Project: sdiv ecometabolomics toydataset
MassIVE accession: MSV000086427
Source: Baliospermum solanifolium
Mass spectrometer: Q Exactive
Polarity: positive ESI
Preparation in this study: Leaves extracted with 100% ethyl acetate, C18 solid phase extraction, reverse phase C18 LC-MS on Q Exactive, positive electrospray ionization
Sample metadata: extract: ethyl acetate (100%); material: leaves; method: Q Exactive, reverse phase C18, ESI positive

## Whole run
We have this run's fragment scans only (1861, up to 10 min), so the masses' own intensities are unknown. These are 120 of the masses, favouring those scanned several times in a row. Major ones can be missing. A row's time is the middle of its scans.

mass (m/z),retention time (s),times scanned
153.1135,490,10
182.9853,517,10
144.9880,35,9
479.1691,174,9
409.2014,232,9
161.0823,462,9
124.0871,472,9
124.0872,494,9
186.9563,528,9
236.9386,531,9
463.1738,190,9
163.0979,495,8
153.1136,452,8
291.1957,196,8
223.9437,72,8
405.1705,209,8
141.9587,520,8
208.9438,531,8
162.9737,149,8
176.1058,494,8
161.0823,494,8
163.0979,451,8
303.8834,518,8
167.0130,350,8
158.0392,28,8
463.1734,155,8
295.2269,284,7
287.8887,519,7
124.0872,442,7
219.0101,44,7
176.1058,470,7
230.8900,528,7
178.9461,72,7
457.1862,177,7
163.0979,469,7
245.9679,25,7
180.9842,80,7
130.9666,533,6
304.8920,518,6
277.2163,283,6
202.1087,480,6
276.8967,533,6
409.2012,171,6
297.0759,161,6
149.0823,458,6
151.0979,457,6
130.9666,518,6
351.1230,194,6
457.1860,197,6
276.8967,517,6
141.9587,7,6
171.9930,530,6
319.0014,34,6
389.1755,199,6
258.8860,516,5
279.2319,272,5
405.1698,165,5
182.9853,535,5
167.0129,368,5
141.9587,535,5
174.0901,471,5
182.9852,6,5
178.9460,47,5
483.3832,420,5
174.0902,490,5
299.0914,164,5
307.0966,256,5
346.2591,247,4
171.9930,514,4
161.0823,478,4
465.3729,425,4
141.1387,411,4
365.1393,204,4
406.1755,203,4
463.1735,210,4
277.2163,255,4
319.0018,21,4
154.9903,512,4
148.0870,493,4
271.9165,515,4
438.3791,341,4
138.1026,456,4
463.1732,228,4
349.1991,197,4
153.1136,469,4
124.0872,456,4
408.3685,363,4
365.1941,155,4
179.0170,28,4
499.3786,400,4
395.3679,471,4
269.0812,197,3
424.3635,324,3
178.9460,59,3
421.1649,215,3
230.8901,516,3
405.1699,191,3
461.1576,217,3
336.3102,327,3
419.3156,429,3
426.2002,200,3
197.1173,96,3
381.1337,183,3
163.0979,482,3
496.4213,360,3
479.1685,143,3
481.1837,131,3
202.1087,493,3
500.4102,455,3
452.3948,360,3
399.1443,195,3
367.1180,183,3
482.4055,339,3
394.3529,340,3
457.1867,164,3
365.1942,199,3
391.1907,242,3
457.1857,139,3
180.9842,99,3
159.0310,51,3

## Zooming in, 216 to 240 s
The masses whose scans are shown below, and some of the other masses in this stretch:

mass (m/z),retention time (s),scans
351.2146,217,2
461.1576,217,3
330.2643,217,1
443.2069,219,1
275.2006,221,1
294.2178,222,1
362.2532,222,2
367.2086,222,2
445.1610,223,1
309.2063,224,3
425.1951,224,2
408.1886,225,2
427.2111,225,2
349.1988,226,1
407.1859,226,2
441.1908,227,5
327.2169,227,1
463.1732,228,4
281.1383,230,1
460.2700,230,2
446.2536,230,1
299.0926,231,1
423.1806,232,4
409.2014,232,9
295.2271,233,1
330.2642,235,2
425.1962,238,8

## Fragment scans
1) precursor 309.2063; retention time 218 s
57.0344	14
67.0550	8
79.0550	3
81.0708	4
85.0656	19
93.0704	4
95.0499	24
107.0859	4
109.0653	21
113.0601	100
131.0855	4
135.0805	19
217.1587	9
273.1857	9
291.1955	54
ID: The ion is C18H29O4+. Estimated probability 0.97.
Peak assignments:
  57.0344: C3H5O+
  67.0550: C5H7+
  85.0656: C5H9O+
  93.0704: C7H9+
  95.0499: C6H7O+
  109.0653: C7H9O+
  113.0601: C6H9O2+
  131.0855: C10H11+
  135.0805: C9H11O+
  217.1587: C15H21O+
  273.1857: C18H25O2+
  291.1955: C18H27O3+

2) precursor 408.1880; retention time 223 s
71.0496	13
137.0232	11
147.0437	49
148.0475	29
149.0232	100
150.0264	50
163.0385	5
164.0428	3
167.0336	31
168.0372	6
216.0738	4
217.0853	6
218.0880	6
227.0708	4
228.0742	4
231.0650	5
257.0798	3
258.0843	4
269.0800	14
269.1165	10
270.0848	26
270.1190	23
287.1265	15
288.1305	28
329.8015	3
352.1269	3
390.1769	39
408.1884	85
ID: The ion is C25H27O5+. What was isolated is the M+1 isotope of that ion.

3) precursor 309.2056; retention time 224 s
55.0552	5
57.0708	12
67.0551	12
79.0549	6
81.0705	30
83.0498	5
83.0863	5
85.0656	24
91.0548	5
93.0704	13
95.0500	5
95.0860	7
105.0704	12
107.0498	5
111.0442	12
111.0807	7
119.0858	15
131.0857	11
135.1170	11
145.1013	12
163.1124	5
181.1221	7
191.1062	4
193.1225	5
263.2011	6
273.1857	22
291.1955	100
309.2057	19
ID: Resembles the [M+H-2H2O]+ spectrum of FA 18:2;O3 (m/z 293.2111); the precursor differs by +O. Ion formula C18H29O4+. Treat the relationship as a lead only.
Peak assignments:
  55.0552: C4H7+
  67.0551: C5H7+
  79.0549: C6H7+
  81.0705: C6H9+
  83.0498: C5H7O+
  83.0863: C6H11+
  85.0656: C5H9O+
  91.0548: C7H7+
  93.0704: C7H9+
  95.0500: C6H7O+
  95.0860: C7H11+
  105.0704: C8H9+
  107.0498: C7H7O+
  111.0442: C6H7O2+
  111.0807: C7H11O+
  119.0858: C9H11+
  131.0857: C10H11+
  135.1170: C10H15+
  145.1013: C11H13+
  163.1124: C11H15O+
  263.2011: C17H27O2+
  273.1857: C18H25O2+
  291.1955: C18H27O3+
  309.2057: precursor

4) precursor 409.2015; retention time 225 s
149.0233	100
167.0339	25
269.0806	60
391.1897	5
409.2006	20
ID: Likely formula C25H28O5 ([M+H]+, ion C25H29O5+). Estimated probability 0.95.
Peak assignments:
  149.0233: C8H5O3+
  167.0339: C8H7O4+
  409.2006: precursor

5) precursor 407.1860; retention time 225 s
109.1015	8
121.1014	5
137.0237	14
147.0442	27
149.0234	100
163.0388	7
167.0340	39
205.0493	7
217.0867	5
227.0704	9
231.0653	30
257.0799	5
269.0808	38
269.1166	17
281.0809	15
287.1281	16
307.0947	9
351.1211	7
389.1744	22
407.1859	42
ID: The ion is C25H27O5+. Estimated probability 1.00.
Peak assignments:
  109.1015: C8H13+
  121.1014: C9H13+
  137.0237: C7H5O3+
  147.0442: C9H7O2+
  149.0234: C8H5O3+
  163.0388: C9H7O3+
  167.0340: C8H7O4+
  205.0493: C11H9O4+
  217.0867: C13H13O3+
  227.0704: C14H11O3+
  231.0653: C13H11O4+
  269.0808: C16H13O4+
  281.0809: C17H13O4+
  287.1281: C17H19O4+
  407.1859: precursor

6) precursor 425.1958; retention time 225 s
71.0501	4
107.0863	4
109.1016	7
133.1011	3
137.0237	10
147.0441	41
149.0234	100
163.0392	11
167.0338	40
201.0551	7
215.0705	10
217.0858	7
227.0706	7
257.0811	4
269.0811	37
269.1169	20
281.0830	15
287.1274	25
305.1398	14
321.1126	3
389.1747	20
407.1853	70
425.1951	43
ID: Likely formula C25H28O6 ([M+H]+, ion C25H29O6+). Estimated probability 0.92.
Peak assignments:
  109.1016: C8H13+
  137.0237: C7H5O3+
  147.0441: C9H7O2+
  149.0234: C8H5O3+
  163.0392: C9H7O3+
  167.0338: C8H7O4+
  201.0551: C12H9O3+
  215.0705: C13H11O3+
  217.0858: C13H13O3+
  227.0706: C14H11O3+
  269.0811: C16H13O4+
  305.1398: C17H21O5+
  389.1747: C25H25O4+
  407.1853: C25H27O5+
  425.1951: precursor

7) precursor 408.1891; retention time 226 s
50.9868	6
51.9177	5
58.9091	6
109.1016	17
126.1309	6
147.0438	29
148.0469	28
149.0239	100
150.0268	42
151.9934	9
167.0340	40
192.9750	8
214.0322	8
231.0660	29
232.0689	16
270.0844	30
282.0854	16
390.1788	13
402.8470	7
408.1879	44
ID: The ion is C25H27O5+. What was isolated is the M+1 isotope of that ion. Estimated probability 0.97.

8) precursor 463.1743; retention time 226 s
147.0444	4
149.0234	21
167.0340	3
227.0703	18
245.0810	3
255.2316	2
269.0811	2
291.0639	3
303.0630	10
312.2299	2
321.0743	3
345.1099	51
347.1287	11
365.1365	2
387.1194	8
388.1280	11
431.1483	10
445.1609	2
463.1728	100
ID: Likely formula C25H28O7 ([M+Na]+, ion C25H28NaO7+). This ion alone may not settle the call. Estimated probability 0.73.
Peak assignments:
  147.0444: C9H7O2+
  149.0234: C8H5O3+
  167.0340: C8H7O4+
  227.0703: C14H11O3+
  245.0810: C14H13O4+
  269.0811: C16H13O4+
  291.0639: C16H12NaO4+
  303.0630: C17H12NaO4+
  321.0743: C17H14NaO5+
  345.1099: C20H18NaO4+
  347.1287: C22H19O4+
  365.1365: C20H22NaO5+
  388.1280: C22H21NaO5+•
  431.1483: C24H24NaO6+
  463.1728: precursor

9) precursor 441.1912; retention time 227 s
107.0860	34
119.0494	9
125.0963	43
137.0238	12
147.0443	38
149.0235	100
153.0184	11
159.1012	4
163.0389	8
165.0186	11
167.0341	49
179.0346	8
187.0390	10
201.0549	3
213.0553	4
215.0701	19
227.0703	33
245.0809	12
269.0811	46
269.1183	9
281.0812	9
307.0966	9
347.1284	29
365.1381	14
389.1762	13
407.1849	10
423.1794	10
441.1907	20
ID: Likely formula C25H28O7 ([M+H]+, ion C25H29O7+). Estimated probability 0.77.
Peak assignments:
  107.0860: C8H11+
  119.0494: C8H7O+
  125.0963: C8H13O+
  137.0238: C7H5O3+
  147.0443: C9H7O2+
  149.0235: C8H5O3+
  153.0184: C7H5O4+
  159.1012: C8H15O3+
  163.0389: C9H7O3+
  165.0186: C8H5O4+
  167.0341: C8H7O4+
  179.0346: C9H7O4+
  187.0390: C11H7O3+
  215.0701: C13H11O3+
  227.0703: C14H11O3+
  245.0809: C14H13O4+
  269.0811: C16H13O4+
  269.1183: C17H17O3+
  281.0812: C17H13O4+
  307.0966: C19H15O4+
  347.1284: C22H19O4+
  441.1907: precursor

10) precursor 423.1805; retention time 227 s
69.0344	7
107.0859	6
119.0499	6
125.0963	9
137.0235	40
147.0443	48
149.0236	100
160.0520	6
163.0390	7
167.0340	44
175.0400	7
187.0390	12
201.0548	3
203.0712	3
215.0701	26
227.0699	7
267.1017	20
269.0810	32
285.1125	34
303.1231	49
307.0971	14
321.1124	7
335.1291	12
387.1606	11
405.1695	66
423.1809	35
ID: The ion is C25H27O6+. Estimated probability 1.00.
Peak assignments:
  69.0344: C4H5O+
  107.0859: C8H11+
  119.0499: C8H7O+
  125.0963: C8H13O+
  137.0235: C7H5O3+
  147.0443: C9H7O2+
  149.0236: C8H5O3+
  163.0390: C9H7O3+
  167.0340: C8H7O4+
  175.0400: C10H7O3+
  187.0390: C11H7O3+
  215.0701: C13H11O3+
  267.1017: C17H15O3+
  269.0810: C16H13O4+
  285.1125: C17H17O4+
  303.1231: C17H19O5+
  307.0971: C19H15O4+
  321.1124: C20H17O4+
  335.1291: C21H19O4+
  387.1606: C25H23O4+
  405.1695: C25H25O5+
  423.1809: precursor

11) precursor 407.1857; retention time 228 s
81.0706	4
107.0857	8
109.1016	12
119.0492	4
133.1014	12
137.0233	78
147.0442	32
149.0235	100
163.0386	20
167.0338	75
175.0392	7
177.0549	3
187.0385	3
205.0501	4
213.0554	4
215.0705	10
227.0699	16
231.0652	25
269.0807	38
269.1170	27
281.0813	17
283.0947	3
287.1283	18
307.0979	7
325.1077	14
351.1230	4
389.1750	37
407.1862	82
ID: The ion is C25H27O5+. May be an in-source fragment. Estimated probability 1.00.
Peak assignments:
  81.0706: C6H9+
  107.0857: C8H11+
  109.1016: C8H13+
  133.1014: C10H13+
  137.0233: C7H5O3+
  147.0442: C9H7O2+
  149.0235: C8H5O3+
  163.0386: C9H7O3+
  167.0338: C8H7O4+
  175.0392: C10H7O3+
  205.0501: C11H9O4+
  215.0705: C13H11O3+
  231.0652: C13H11O4+
  269.0807: C16H13O4+
  281.0813: C17H13O4+
  287.1283: C17H19O4+
  307.0979: C19H15O4+
  325.1077: C19H17O5+
  389.1750: C25H25O4+
  407.1862: precursor

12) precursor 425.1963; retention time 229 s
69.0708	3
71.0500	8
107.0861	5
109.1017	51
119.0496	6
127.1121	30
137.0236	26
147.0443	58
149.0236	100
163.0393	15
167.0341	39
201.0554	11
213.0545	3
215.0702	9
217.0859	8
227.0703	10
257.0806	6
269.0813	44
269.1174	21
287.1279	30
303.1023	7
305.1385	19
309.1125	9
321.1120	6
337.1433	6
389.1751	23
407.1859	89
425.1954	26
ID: The ion is C25H29O6+. Estimated probability 1.00.
Peak assignments:
  71.0500: C4H7O+
  107.0861: C8H11+
  109.1017: C8H13+
  119.0496: C8H7O+
  127.1121: C8H15O+
  137.0236: C7H5O3+
  147.0443: C9H7O2+
  149.0236: C8H5O3+
  163.0393: C9H7O3+
  167.0341: C8H7O4+
  201.0554: C12H9O3+
  215.0702: C13H11O3+
  217.0859: C13H13O3+
  227.0703: C14H11O3+
  269.0813: C16H13O4+
  269.1174: C17H17O3+
  287.1279: C17H19O4+
  305.1385: C17H21O5+
  309.1125: C19H17O4+
  321.1120: C20H17O4+
  337.1433: C21H21O4+
  389.1751: C25H25O4+
  407.1859: C25H27O5+
  425.1954: precursor

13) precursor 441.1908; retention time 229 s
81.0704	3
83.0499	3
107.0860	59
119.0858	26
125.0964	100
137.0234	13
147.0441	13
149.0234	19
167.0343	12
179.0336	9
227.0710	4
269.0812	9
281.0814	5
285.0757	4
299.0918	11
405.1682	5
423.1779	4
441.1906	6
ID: Likely formula C25H28O7 ([M+H]+, ion C25H29O7+). Estimated probability 0.82.
Chance of each structure for C25H28O7 [M+H]+:
  Xanthokeismin C, C=C(C)C(O)CCC(C)(O)C1Oc2ccc(C(=O)C=Cc3ccc(O)cc3)c(O)c2C1O: 0.15
  Xanthokeismin B, CC(C)(O)C=CCC(C)(O)C1Oc2ccc(C(=O)C=Cc3ccc(O)cc3)c(O)c2C1O: 0.08
  not listed: 0.77
Peak assignments:
  107.0860: C8H11+
  119.0858: C9H11+
  125.0964: C8H13O+
  137.0234: C7H5O3+
  147.0441: C9H7O2+
  149.0234: C8H5O3+
  167.0343: C8H7O4+
  179.0336: C9H7O4+
  227.0710: C14H11O3+
  269.0812: C16H13O4+
  281.0814: C17H13O4+
  285.0757: C16H13O5+
  299.0918: C17H15O5+
  441.1906: precursor

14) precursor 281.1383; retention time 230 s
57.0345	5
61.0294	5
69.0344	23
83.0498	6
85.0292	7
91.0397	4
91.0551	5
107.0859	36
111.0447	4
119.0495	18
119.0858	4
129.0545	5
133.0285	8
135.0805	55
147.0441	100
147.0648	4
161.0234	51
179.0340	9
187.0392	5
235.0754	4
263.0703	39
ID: The ion is C15H21O5+. Estimated probability 0.93.
Peak assignments:
  57.0345: C3H5O+
  61.0294: C2H5O2+
  69.0344: C4H5O+
  83.0498: C5H7O+
  85.0292: C4H5O2+
  91.0397: C3H7O3+
  91.0551: C7H7+
  107.0859: C8H11+
  111.0447: C6H7O2+
  119.0495: C8H7O+
  119.0858: C9H11+
  129.0545: C6H9O3+
  133.0285: C8H5O2+
  135.0805: C9H11O+
  147.0441: C9H7O2+
  147.0648: C6H11O4+
  179.0340: C9H7O4+

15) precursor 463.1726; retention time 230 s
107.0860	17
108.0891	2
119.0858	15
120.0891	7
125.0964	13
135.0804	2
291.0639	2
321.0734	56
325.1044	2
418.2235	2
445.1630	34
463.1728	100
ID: Tentative composition C25H28NaO7+. Estimated probability 0.65.
Peak assignments:
  107.0860: C8H11+
  119.0858: C9H11+
  125.0964: C8H13O+
  135.0804: C9H11O+
  291.0639: C16H12NaO4+
  321.0734: C17H14NaO5+
  445.1630: C25H26NaO6+
  463.1728: precursor

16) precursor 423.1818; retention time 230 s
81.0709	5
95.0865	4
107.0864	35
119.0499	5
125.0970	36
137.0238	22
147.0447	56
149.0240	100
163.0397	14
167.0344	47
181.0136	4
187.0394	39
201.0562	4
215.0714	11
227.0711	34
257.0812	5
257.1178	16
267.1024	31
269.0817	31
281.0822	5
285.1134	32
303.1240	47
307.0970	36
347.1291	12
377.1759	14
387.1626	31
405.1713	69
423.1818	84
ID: Likely formula C25H26O6 ([M+H]+, ion C25H27O6+). Estimated probability 0.82.
Peak assignments:
  81.0709: C6H9+
  95.0865: C7H11+
  107.0864: C8H11+
  119.0499: C8H7O+
  125.0970: C8H13O+
  137.0238: C7H5O3+
  147.0447: C9H7O2+
  149.0240: C8H5O3+
  163.0397: C9H7O3+
  167.0344: C8H7O4+
  181.0136: C8H5O5+
  187.0394: C11H7O3+
  201.0562: C12H9O3+
  215.0714: C13H11O3+
  227.0711: C14H11O3+
  257.0812: C15H13O4+
  257.1178: C16H17O3+
  267.1024: C17H15O3+
  269.0817: C16H13O4+
  281.0822: C17H13O4+
  285.1134: C17H17O4+
  303.1240: C17H19O5+
  307.0970: C19H15O4+
  347.1291: C22H19O4+
  377.1759: C24H25O4+
  405.1713: C25H25O5+
  423.1818: precursor

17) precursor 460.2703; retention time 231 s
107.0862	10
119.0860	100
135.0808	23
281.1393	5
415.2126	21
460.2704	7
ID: Losses from the precursor: C2H7N to 415.2126. Tentative formulas, best first: C26H38NO6+ 0.59. If C26H38NO6+: peaks explained: 415.2126 C24H31O6+, 281.1393 C15H21O5+, 135.0808 C9H11O+, 119.0860 C9H11+, 107.0862 C8H11+.

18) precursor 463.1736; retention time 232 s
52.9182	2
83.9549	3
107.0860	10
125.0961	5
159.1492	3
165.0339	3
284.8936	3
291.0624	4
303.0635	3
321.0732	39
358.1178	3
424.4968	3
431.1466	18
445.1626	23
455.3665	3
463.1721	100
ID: Tentative composition C25H28NaO7+. Estimated probability 0.55.
Peak assignments:
  107.0860: C8H11+
  125.0961: C8H13O+
  303.0635: C17H12NaO4+
  321.0732: C17H14NaO5+
  431.1466: C24H24NaO6+
  445.1626: C25H26NaO6+
  463.1721: precursor

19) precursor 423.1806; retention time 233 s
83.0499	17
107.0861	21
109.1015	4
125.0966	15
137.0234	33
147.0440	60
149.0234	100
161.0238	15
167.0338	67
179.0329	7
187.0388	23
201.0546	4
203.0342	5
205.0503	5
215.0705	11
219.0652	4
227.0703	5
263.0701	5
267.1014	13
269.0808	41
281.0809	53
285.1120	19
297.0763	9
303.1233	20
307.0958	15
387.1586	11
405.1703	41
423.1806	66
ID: Likely formula C25H26O6 ([M+H]+, ion C25H27O6+). Estimated probability 0.83.
Peak assignments:
  83.0499: C5H7O+
  107.0861: C8H11+
  109.1015: C8H13+
  125.0966: C8H13O+
  137.0234: C7H5O3+
  147.0440: C9H7O2+
  149.0234: C8H5O3+
  161.0238: C9H5O3+
  167.0338: C8H7O4+
  187.0388: C11H7O3+
  201.0546: C12H9O3+
  203.0342: C11H7O4+
  205.0503: C11H9O4+
  215.0705: C13H11O3+
  219.0652: C12H11O4+
  227.0703: C14H11O3+
  269.0808: C16H13O4+
  281.0809: C17H13O4+
  297.0763: C17H13O5+
  303.1233: C17H19O5+
  405.1703: C25H25O5+
  423.1806: precursor

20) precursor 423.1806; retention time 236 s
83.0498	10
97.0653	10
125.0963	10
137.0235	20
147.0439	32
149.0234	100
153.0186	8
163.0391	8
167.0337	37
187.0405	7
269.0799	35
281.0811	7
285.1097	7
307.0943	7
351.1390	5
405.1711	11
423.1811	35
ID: Likely formula C25H26O6 ([M+H]+, ion C25H27O6+). Estimated probability 0.82.
Peak assignments:
  83.0498: C5H7O+
  97.0653: C6H9O+
  125.0963: C8H13O+
  137.0235: C7H5O3+
  147.0439: C9H7O2+
  149.0234: C8H5O3+
  153.0186: C7H5O4+
  163.0391: C9H7O3+
  167.0337: C8H7O4+
  187.0405: C11H7O3+
  281.0811: C17H13O4+
  351.1390: C25H19O2+
  405.1711: C25H25O5+
  423.1811: precursor

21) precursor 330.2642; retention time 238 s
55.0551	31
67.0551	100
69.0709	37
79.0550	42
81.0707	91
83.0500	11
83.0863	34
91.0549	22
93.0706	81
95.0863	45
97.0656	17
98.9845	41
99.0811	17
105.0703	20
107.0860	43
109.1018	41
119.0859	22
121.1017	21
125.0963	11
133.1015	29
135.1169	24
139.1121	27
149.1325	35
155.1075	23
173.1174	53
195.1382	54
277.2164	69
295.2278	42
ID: Likely formula C18H32O4 ([M+NH4]+, ion C18H36NO4+). Estimated probability 0.98.
Peak assignments:
  55.0551: C4H7+
  67.0551: C5H7+
  69.0709: C5H9+
  79.0550: C6H7+
  81.0707: C6H9+
  83.0500: C5H7O+
  83.0863: C6H11+
  91.0549: C7H7+
  93.0706: C7H9+
  95.0863: C7H11+
  97.0656: C6H9O+
  99.0811: C6H11O+
  105.0703: C8H9+
  107.0860: C8H11+
  109.1018: C8H13+
  119.0859: C9H11+
  121.1017: C9H13+
  125.0963: C8H13O+
  133.1015: C10H13+
  135.1169: C10H15+
  139.1121: C9H15O+
  149.1325: C11H17+
  155.1075: C9H15O2+
  173.1174: C9H17O3+
  277.2164: C18H29O2+
  295.2278: C18H31O3+

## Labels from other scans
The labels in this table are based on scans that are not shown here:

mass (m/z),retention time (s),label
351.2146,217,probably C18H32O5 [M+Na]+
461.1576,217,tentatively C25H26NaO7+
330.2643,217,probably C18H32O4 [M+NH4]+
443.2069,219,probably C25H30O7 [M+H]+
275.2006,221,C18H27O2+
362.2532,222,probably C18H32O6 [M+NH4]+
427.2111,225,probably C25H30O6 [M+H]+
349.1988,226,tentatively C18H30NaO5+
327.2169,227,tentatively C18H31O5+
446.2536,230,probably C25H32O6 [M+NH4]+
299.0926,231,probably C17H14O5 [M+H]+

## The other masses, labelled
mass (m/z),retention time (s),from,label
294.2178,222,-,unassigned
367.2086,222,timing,probably [M+Na]+ of the molecule that gives 362.2532 (C18H32O6)
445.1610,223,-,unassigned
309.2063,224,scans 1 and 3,C18H29O4+
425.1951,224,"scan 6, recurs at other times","probably C25H28O6 [M+H]+ (perhaps background, or a peak's tail)"
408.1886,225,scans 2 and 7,perhaps an isotope peak of C25H27O5+
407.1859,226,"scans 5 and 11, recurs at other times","C25H27O5+ (perhaps background, or a peak's tail)"
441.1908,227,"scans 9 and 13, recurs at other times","probably C25H28O7 [M+H]+ (perhaps background, or a peak's tail)"
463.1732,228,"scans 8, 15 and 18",probably C25H28O7 [M+Na]+
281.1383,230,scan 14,C15H21O5+
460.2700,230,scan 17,unassigned
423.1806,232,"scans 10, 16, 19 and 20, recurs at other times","probably C25H26O6 [M+H]+ (perhaps background, or a peak's tail)"
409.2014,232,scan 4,probably C25H28O5 [M+H]+
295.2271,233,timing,probably [M+H-H2O]+ of the molecule that gives 330.2642 (C18H32O4)
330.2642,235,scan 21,probably C18H32O4 [M+NH4]+
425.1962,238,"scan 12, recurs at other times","C25H29O6+ (perhaps background, or a peak's tail)"

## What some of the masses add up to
- At 222 s, 2 masses probably come from one molecule, C18H32O6: 362.2532 [M+NH4]+ and 367.2086 [M+Na]+.
- At 235 s, 2 masses probably come from one molecule, C18H32O4: 330.2642 [M+NH4]+ and 295.2271 [M+H-H2O]+.